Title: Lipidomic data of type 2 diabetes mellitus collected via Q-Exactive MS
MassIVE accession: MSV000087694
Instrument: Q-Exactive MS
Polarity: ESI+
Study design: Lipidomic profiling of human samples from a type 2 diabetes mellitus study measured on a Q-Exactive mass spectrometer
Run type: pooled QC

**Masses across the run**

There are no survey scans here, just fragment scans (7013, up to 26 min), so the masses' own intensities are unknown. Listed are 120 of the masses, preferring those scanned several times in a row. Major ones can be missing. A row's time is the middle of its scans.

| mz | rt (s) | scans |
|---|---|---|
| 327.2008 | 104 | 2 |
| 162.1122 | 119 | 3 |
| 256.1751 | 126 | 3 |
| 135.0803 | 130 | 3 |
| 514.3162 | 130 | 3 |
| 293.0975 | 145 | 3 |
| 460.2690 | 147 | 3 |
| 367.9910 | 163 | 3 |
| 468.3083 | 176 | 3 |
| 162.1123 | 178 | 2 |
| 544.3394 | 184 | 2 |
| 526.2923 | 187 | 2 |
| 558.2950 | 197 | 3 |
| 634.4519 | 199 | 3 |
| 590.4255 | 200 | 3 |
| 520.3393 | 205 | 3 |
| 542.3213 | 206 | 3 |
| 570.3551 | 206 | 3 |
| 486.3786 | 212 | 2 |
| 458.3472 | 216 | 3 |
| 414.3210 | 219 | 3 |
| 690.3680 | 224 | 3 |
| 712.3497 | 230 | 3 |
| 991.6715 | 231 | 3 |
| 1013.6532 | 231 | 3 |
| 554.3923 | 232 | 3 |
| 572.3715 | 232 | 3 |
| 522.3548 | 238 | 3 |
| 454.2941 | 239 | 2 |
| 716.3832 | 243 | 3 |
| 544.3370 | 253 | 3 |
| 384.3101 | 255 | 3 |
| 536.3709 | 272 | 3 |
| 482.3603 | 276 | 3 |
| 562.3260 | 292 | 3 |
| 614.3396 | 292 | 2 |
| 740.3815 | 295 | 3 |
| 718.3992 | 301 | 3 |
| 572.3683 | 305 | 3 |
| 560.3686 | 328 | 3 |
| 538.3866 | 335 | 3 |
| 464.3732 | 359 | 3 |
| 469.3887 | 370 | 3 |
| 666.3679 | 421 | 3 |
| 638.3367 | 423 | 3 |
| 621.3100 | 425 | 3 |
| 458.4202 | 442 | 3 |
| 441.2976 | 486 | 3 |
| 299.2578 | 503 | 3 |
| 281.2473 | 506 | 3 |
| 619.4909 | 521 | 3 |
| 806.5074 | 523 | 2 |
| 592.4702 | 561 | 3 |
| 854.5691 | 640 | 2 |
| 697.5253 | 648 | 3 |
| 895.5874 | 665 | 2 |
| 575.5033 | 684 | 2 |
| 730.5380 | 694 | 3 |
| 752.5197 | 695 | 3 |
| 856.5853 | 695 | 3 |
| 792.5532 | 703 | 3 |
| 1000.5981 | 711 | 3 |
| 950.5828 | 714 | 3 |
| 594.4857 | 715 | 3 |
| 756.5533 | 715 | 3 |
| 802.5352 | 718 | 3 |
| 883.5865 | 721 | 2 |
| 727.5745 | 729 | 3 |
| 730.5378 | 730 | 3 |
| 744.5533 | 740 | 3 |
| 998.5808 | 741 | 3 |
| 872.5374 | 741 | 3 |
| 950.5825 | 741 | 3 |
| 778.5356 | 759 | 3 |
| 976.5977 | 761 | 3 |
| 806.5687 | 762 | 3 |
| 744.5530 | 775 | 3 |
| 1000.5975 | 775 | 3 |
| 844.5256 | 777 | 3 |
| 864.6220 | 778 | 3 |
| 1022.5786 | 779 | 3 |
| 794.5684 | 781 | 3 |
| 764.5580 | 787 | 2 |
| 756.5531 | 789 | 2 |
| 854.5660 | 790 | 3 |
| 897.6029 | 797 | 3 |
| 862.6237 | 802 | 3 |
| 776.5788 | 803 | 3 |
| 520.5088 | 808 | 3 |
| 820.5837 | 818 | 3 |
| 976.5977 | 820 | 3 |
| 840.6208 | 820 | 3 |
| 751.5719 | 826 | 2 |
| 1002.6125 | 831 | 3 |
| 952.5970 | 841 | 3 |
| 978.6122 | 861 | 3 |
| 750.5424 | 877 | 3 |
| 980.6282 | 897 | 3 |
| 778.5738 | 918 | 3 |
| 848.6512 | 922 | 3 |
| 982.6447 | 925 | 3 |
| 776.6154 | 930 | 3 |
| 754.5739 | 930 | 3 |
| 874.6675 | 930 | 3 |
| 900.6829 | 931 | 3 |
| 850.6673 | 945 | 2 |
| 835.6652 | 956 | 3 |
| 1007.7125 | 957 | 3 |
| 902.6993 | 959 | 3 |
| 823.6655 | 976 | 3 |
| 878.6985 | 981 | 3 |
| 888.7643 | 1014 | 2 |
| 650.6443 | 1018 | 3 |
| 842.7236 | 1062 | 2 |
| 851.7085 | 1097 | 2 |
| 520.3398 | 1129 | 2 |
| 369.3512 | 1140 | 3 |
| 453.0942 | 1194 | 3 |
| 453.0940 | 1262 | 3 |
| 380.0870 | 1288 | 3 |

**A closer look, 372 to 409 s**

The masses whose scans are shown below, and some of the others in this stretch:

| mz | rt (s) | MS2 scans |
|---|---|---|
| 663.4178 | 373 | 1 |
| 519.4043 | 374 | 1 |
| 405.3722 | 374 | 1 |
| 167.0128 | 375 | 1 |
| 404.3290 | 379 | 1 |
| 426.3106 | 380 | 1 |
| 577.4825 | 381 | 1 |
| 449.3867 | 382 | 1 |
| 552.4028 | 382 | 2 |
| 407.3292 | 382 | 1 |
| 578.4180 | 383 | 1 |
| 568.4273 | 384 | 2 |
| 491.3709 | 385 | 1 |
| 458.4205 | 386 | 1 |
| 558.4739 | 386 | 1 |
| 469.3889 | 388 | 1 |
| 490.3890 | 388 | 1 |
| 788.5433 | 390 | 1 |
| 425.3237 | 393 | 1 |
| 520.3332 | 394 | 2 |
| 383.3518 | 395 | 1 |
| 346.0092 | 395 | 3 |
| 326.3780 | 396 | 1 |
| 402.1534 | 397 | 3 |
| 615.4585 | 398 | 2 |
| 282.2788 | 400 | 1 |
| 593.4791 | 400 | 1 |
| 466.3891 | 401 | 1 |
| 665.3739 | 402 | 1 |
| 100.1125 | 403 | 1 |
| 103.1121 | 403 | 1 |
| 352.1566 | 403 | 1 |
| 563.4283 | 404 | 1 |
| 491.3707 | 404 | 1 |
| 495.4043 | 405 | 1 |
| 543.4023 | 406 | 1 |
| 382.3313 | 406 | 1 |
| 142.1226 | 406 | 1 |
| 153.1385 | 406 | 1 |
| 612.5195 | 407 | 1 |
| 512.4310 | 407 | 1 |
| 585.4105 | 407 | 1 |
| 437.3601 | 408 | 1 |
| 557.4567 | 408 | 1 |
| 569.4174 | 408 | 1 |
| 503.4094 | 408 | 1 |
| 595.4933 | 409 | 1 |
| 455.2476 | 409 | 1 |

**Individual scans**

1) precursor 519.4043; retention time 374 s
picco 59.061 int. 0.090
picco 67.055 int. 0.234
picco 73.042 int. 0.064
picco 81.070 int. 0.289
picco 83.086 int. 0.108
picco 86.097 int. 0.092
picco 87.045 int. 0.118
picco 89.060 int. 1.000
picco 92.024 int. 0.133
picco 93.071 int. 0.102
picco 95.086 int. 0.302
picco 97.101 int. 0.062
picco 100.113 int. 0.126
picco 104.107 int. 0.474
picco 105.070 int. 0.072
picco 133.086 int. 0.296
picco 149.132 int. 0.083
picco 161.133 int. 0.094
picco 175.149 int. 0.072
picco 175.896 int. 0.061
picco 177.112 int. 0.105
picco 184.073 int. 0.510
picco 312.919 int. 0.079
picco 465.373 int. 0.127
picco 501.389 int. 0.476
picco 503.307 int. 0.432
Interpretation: Neutral losses: 3 H2O to 465.373. Low-mass fragments fit 161.133 C12H17+, 133.086 C6H13O3+, 105.070 C8H9+, 104.107 C5H14NO+, 100.113 C6H14N+, 97.101 C7H13+, 95.086 C7H11+, 92.024 C4H2N3+, 89.060 C4H9O2+, 87.045 C4H7O2+, 86.097 C5H12N+, 83.086 C6H11+, 81.070 C6H9+, 67.055 C5H7+. Possible markers: 133.086 (polyethylene glycol unit), 104.107 (choline), 89.060 (polyethylene glycol unit).

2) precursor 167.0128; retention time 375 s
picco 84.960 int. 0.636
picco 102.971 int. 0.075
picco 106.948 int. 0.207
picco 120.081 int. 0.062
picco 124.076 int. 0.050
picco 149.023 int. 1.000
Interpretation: Reads as inorganic or metal-containing ion.

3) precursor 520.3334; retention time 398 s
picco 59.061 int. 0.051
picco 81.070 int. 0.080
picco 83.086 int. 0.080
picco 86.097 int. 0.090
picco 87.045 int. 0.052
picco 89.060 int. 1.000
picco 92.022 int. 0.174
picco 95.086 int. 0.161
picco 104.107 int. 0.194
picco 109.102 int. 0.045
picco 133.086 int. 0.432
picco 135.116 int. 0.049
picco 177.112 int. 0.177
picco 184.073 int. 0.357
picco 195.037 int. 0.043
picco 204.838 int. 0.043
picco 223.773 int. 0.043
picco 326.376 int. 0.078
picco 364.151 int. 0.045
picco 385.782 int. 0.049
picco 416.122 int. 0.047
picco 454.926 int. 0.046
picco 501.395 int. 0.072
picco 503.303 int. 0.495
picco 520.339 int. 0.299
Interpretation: Low-mass fragments fit 133.086 C6H13O3+, 104.107 C5H14NO+, 95.086 C7H11+, 89.060 C4H9O2+, 87.045 C4H7O2+, 86.097 C5H12N+, 83.086 C6H11+, 81.070 C6H9+, 59.061 C2H7N2+. Possible markers: 133.086 (polyethylene glycol unit), 104.107 (choline), 89.060 (polyethylene glycol unit).

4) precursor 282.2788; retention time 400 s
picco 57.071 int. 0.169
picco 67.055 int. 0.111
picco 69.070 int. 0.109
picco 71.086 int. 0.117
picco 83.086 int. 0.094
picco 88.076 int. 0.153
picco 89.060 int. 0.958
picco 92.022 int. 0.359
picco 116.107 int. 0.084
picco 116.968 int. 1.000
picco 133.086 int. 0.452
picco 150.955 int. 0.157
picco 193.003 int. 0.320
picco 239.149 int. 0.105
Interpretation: Best ion formula, uncertain: C18H36NO+. Much of the strong signal is not assigned to this ion.

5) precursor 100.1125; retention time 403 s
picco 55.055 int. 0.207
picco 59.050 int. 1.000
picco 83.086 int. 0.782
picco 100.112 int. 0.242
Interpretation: Composition C6H14N+; not identified further.

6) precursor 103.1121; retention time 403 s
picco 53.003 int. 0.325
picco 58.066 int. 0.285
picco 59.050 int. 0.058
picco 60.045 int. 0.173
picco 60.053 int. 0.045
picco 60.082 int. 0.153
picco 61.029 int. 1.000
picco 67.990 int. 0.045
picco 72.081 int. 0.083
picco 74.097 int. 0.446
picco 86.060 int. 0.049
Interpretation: Low-mass fragments fit 74.097 C4H12N+, 72.081 C4H10N+.

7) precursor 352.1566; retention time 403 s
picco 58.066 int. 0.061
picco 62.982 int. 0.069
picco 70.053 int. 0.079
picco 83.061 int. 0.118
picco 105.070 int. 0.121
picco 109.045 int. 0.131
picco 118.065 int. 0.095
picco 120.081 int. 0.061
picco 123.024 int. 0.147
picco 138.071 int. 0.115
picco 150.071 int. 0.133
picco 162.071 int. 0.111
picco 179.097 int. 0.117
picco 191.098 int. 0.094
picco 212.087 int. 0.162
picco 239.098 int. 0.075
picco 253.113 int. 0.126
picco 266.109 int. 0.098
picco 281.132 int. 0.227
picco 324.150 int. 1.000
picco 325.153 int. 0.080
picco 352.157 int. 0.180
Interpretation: Low-mass fragments fit 120.081 C8H10N+, 118.065 C8H8N+, 105.070 C8H9+, 83.061 C4H7N2+.

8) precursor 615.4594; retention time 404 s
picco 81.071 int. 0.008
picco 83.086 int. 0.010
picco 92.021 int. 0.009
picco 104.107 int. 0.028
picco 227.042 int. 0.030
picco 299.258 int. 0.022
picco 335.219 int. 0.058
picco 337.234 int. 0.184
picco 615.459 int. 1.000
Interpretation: Best ion formula, uncertain: C36H64NaO6+.

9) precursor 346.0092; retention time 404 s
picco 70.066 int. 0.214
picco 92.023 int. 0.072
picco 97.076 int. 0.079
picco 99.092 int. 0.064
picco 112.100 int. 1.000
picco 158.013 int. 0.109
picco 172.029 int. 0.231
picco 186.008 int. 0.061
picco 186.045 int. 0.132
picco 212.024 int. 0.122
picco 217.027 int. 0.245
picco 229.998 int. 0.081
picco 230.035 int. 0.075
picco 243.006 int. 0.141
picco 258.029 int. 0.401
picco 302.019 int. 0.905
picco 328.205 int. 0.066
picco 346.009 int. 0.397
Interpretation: Neutral losses: CO2 to 302.019. Low-mass fragments fit 99.092 C5H11N2+, 97.076 C5H9N2+, 70.066 C4H8N+. Possible markers: 70.066 (proline immonium).

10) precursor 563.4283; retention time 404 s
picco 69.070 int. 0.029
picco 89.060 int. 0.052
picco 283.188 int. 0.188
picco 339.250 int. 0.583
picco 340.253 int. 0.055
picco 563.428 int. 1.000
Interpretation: Best ion formula, uncertain: C32H60NaO6+.

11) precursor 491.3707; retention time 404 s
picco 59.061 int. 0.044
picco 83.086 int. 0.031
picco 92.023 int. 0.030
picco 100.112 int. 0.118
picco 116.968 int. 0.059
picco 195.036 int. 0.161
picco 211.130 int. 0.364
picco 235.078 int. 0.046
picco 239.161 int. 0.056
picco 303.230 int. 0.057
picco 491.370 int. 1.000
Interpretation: Best ion formula, uncertain: C28H52NaO5+. This ion alone may not settle the call.

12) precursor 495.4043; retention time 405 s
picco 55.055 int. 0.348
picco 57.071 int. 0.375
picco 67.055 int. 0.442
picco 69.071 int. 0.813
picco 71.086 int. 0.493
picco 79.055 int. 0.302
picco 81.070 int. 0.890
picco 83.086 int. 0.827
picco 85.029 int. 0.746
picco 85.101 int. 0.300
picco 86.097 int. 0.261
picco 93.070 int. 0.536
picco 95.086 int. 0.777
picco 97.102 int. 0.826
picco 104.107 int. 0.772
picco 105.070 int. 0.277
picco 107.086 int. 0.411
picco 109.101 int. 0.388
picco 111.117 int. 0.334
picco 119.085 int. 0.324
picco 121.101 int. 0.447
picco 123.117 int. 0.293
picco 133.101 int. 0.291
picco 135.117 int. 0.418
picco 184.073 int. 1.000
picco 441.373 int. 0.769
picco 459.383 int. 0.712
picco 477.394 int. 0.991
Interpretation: Low-mass fragments fit 135.117 C10H15+, 123.117 C9H15+, 121.101 C9H13+, 119.085 C9H11+, 111.117 C8H15+, 109.101 C8H13+, 107.086 C8H11+, 105.070 C8H9+, 104.107 C5H14NO+, 97.102 C7H13+, 95.086 C7H11+, 93.070 C7H9+, 86.097 C5H12N+, 85.101 C6H13+, 85.029 C4H5O2+, 83.086 C6H11+, 81.070 C6H9+, 79.055 C6H7+, 71.086 C5H11+, 69.071 C5H9+, 67.055 C5H7+. Possible markers: 104.107 (choline).

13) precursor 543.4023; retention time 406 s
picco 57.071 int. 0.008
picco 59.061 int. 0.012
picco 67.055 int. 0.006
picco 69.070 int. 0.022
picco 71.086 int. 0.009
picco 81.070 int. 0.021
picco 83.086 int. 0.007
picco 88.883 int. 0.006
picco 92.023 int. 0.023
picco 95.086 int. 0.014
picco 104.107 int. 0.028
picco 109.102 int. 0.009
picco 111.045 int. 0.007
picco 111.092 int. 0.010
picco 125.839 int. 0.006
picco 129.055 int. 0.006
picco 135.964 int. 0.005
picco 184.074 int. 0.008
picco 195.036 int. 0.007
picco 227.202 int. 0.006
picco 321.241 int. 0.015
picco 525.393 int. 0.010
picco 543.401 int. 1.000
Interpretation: Neutral losses: H2O to 525.393. Low-mass fragments fit 129.055 C6H9O3+, 111.092 C6H11N2+, 111.045 C6H7O2+, 109.102 C8H13+, 104.107 C5H14NO+, 95.086 C7H11+, 81.070 C6H9+, 69.070 C5H9+, 67.055 C5H7+. Possible markers: 104.107 (choline).

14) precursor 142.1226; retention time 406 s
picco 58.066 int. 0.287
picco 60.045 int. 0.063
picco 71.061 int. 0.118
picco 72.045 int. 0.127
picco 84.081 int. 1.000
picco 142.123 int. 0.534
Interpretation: Ion C8H16NO+, likely [M+H]+ of C8H15NO; structure open.
Annotated peaks: 58.066 = C3H8N+ loss of C5H8O; 60.045 = C2H6NO+ loss of C6H10; 72.045 = C3H6NO+ loss of C5H10; 84.081 = C5H10N+ loss of C3H6O; 142.123 = C8H16NO+ (precursor)

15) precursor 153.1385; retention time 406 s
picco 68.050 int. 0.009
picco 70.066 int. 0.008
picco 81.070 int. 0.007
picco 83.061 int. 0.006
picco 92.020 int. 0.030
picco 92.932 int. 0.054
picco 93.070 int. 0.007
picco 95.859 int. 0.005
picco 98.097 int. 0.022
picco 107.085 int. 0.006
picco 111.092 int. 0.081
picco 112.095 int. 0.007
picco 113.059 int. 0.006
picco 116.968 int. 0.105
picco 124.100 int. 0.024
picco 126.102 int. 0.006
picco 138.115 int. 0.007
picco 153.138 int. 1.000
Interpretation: Composition C9H17N2+; not identified further.

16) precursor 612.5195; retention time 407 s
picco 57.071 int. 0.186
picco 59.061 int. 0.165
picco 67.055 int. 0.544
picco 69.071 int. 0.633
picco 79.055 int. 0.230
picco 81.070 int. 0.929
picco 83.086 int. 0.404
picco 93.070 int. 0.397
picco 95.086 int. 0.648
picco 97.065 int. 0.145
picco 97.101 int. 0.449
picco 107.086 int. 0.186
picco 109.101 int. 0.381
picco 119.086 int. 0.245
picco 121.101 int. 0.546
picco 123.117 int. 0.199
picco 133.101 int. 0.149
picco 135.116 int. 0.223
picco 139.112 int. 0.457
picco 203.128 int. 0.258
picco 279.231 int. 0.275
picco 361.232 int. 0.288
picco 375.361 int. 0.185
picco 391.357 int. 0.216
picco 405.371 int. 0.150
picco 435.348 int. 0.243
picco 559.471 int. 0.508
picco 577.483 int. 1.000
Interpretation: Best ion formula, uncertain: C36H70NO6+.
Annotated peaks: 57.071 = C4H9+; 67.055 = C5H7+; 69.071 = C5H9+; 79.055 = C6H7+; 81.070 = C6H9+; 83.086 = C6H11+; 93.070 = C7H9+; 95.086 = C7H11+; 97.065 = C6H9O+; 97.101 = C7H13+; 107.086 = C8H11+; 109.101 = C8H13+; 119.086 = C9H11+; 121.101 = C9H13+; 123.117 = C9H15+; 133.101 = C10H13+; 135.116 = C10H15+; 139.112 = C9H15O+; 203.128 = C10H19O4+; 391.357 = C26H47O2+; 577.483 = C36H65O5+ loss of H2O + NH3

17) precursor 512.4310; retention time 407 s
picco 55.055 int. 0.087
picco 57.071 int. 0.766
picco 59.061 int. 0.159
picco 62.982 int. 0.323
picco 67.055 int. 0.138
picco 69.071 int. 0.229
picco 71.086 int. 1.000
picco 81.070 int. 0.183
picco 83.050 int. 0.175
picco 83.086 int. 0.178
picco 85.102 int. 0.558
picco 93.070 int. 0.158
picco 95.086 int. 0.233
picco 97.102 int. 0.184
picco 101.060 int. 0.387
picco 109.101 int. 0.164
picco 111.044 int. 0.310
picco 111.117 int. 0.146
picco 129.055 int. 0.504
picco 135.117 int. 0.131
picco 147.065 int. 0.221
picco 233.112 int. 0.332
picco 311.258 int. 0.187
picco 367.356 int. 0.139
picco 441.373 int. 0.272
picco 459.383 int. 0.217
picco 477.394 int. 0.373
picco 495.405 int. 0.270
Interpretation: Low-mass fragments fit 135.117 C10H15+, 129.055 C6H9O3+, 111.117 C8H15+, 111.044 C6H7O2+, 109.101 C8H13+, 101.060 C5H9O2+, 97.102 C7H13+, 95.086 C7H11+, 93.070 C7H9+, 85.102 C6H13+, 83.086 C6H11+, 83.050 C5H7O+, 81.070 C6H9+, 71.086 C5H11+, 69.071 C5H9+.

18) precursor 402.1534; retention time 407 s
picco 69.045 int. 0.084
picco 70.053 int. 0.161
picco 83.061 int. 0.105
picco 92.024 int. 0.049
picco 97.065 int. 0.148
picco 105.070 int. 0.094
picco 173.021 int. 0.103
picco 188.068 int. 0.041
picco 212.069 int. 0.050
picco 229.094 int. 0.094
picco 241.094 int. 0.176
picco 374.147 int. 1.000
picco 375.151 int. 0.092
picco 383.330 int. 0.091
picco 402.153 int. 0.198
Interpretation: Low-mass fragments fit 105.070 C8H9+, 97.065 C6H9O+, 83.061 C4H7N2+, 69.045 C3H5N2+. Tentative formulas, best first: C15H22ClN9NaO+ 0.36.

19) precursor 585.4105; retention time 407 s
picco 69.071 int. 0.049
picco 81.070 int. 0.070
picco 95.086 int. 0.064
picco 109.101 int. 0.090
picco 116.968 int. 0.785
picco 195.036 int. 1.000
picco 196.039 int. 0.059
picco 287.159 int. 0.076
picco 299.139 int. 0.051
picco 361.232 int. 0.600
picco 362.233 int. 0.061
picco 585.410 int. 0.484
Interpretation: Low-mass fragments fit 109.101 C8H13+, 95.086 C7H11+, 81.070 C6H9+.

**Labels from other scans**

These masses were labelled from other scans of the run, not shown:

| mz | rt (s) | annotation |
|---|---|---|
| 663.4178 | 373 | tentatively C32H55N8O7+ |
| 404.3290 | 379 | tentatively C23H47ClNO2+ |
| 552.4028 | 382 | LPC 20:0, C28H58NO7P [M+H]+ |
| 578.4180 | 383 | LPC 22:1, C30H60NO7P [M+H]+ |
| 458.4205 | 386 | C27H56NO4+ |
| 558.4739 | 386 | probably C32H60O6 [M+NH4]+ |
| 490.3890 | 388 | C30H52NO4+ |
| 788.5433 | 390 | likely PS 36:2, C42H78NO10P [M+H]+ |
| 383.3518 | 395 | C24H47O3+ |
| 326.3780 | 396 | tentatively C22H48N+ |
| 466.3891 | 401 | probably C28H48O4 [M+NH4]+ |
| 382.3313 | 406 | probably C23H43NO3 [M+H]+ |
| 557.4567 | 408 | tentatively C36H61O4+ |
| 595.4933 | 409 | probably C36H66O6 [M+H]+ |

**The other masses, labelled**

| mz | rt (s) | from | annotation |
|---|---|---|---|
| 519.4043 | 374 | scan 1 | unlabelled |
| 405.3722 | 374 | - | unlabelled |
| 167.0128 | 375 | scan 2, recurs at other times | probably an inorganic or metal-containing ion (perhaps background, or a peak's tail) |
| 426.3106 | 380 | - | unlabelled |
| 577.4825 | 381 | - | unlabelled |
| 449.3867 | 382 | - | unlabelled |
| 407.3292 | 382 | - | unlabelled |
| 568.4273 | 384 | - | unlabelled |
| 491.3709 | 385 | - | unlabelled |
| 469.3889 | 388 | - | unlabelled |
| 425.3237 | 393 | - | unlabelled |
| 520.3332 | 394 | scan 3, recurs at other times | unlabelled (perhaps background, or a peak's tail) |
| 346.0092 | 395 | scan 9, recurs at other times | unlabelled (perhaps background, or a peak's tail) |
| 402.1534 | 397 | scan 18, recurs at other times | unlabelled (perhaps background, or a peak's tail) |
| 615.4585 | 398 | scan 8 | tentatively C36H64NaO6+ |
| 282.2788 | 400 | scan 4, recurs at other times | tentatively C18H36NO+ (the spectrum may be mixed) (perhaps background, or a peak's tail) |
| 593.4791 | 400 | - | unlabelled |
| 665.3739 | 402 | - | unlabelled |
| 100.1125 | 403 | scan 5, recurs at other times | probably C6H14N+ (perhaps background, or a peak's tail) |
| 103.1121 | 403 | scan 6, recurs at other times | unlabelled (perhaps background, or a peak's tail) |
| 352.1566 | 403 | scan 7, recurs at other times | unlabelled (perhaps background, or a peak's tail) |
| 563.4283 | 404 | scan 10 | tentatively C32H60NaO6+ |
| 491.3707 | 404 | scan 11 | tentatively C28H52NaO5+ |
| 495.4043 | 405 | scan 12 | unlabelled |
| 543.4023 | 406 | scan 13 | unlabelled |
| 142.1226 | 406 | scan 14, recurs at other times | probably C8H15NO [M+H]+ (perhaps background, or a peak's tail) |
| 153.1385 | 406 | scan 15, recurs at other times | probably C9H17N2+ (perhaps background, or a peak's tail) |
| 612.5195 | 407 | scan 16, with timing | probably [M+NH4]+ of the molecule that gives 595.4933 (C36H66O6) |
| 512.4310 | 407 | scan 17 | unlabelled |
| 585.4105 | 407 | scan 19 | unlabelled |
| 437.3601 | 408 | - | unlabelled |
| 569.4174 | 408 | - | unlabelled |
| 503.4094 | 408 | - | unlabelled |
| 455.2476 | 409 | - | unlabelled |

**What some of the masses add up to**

- At 409 s, 2 masses probably come from one molecule, C36H66O6: 595.4933 [M+H]+ and 612.5195 [M+NH4]+.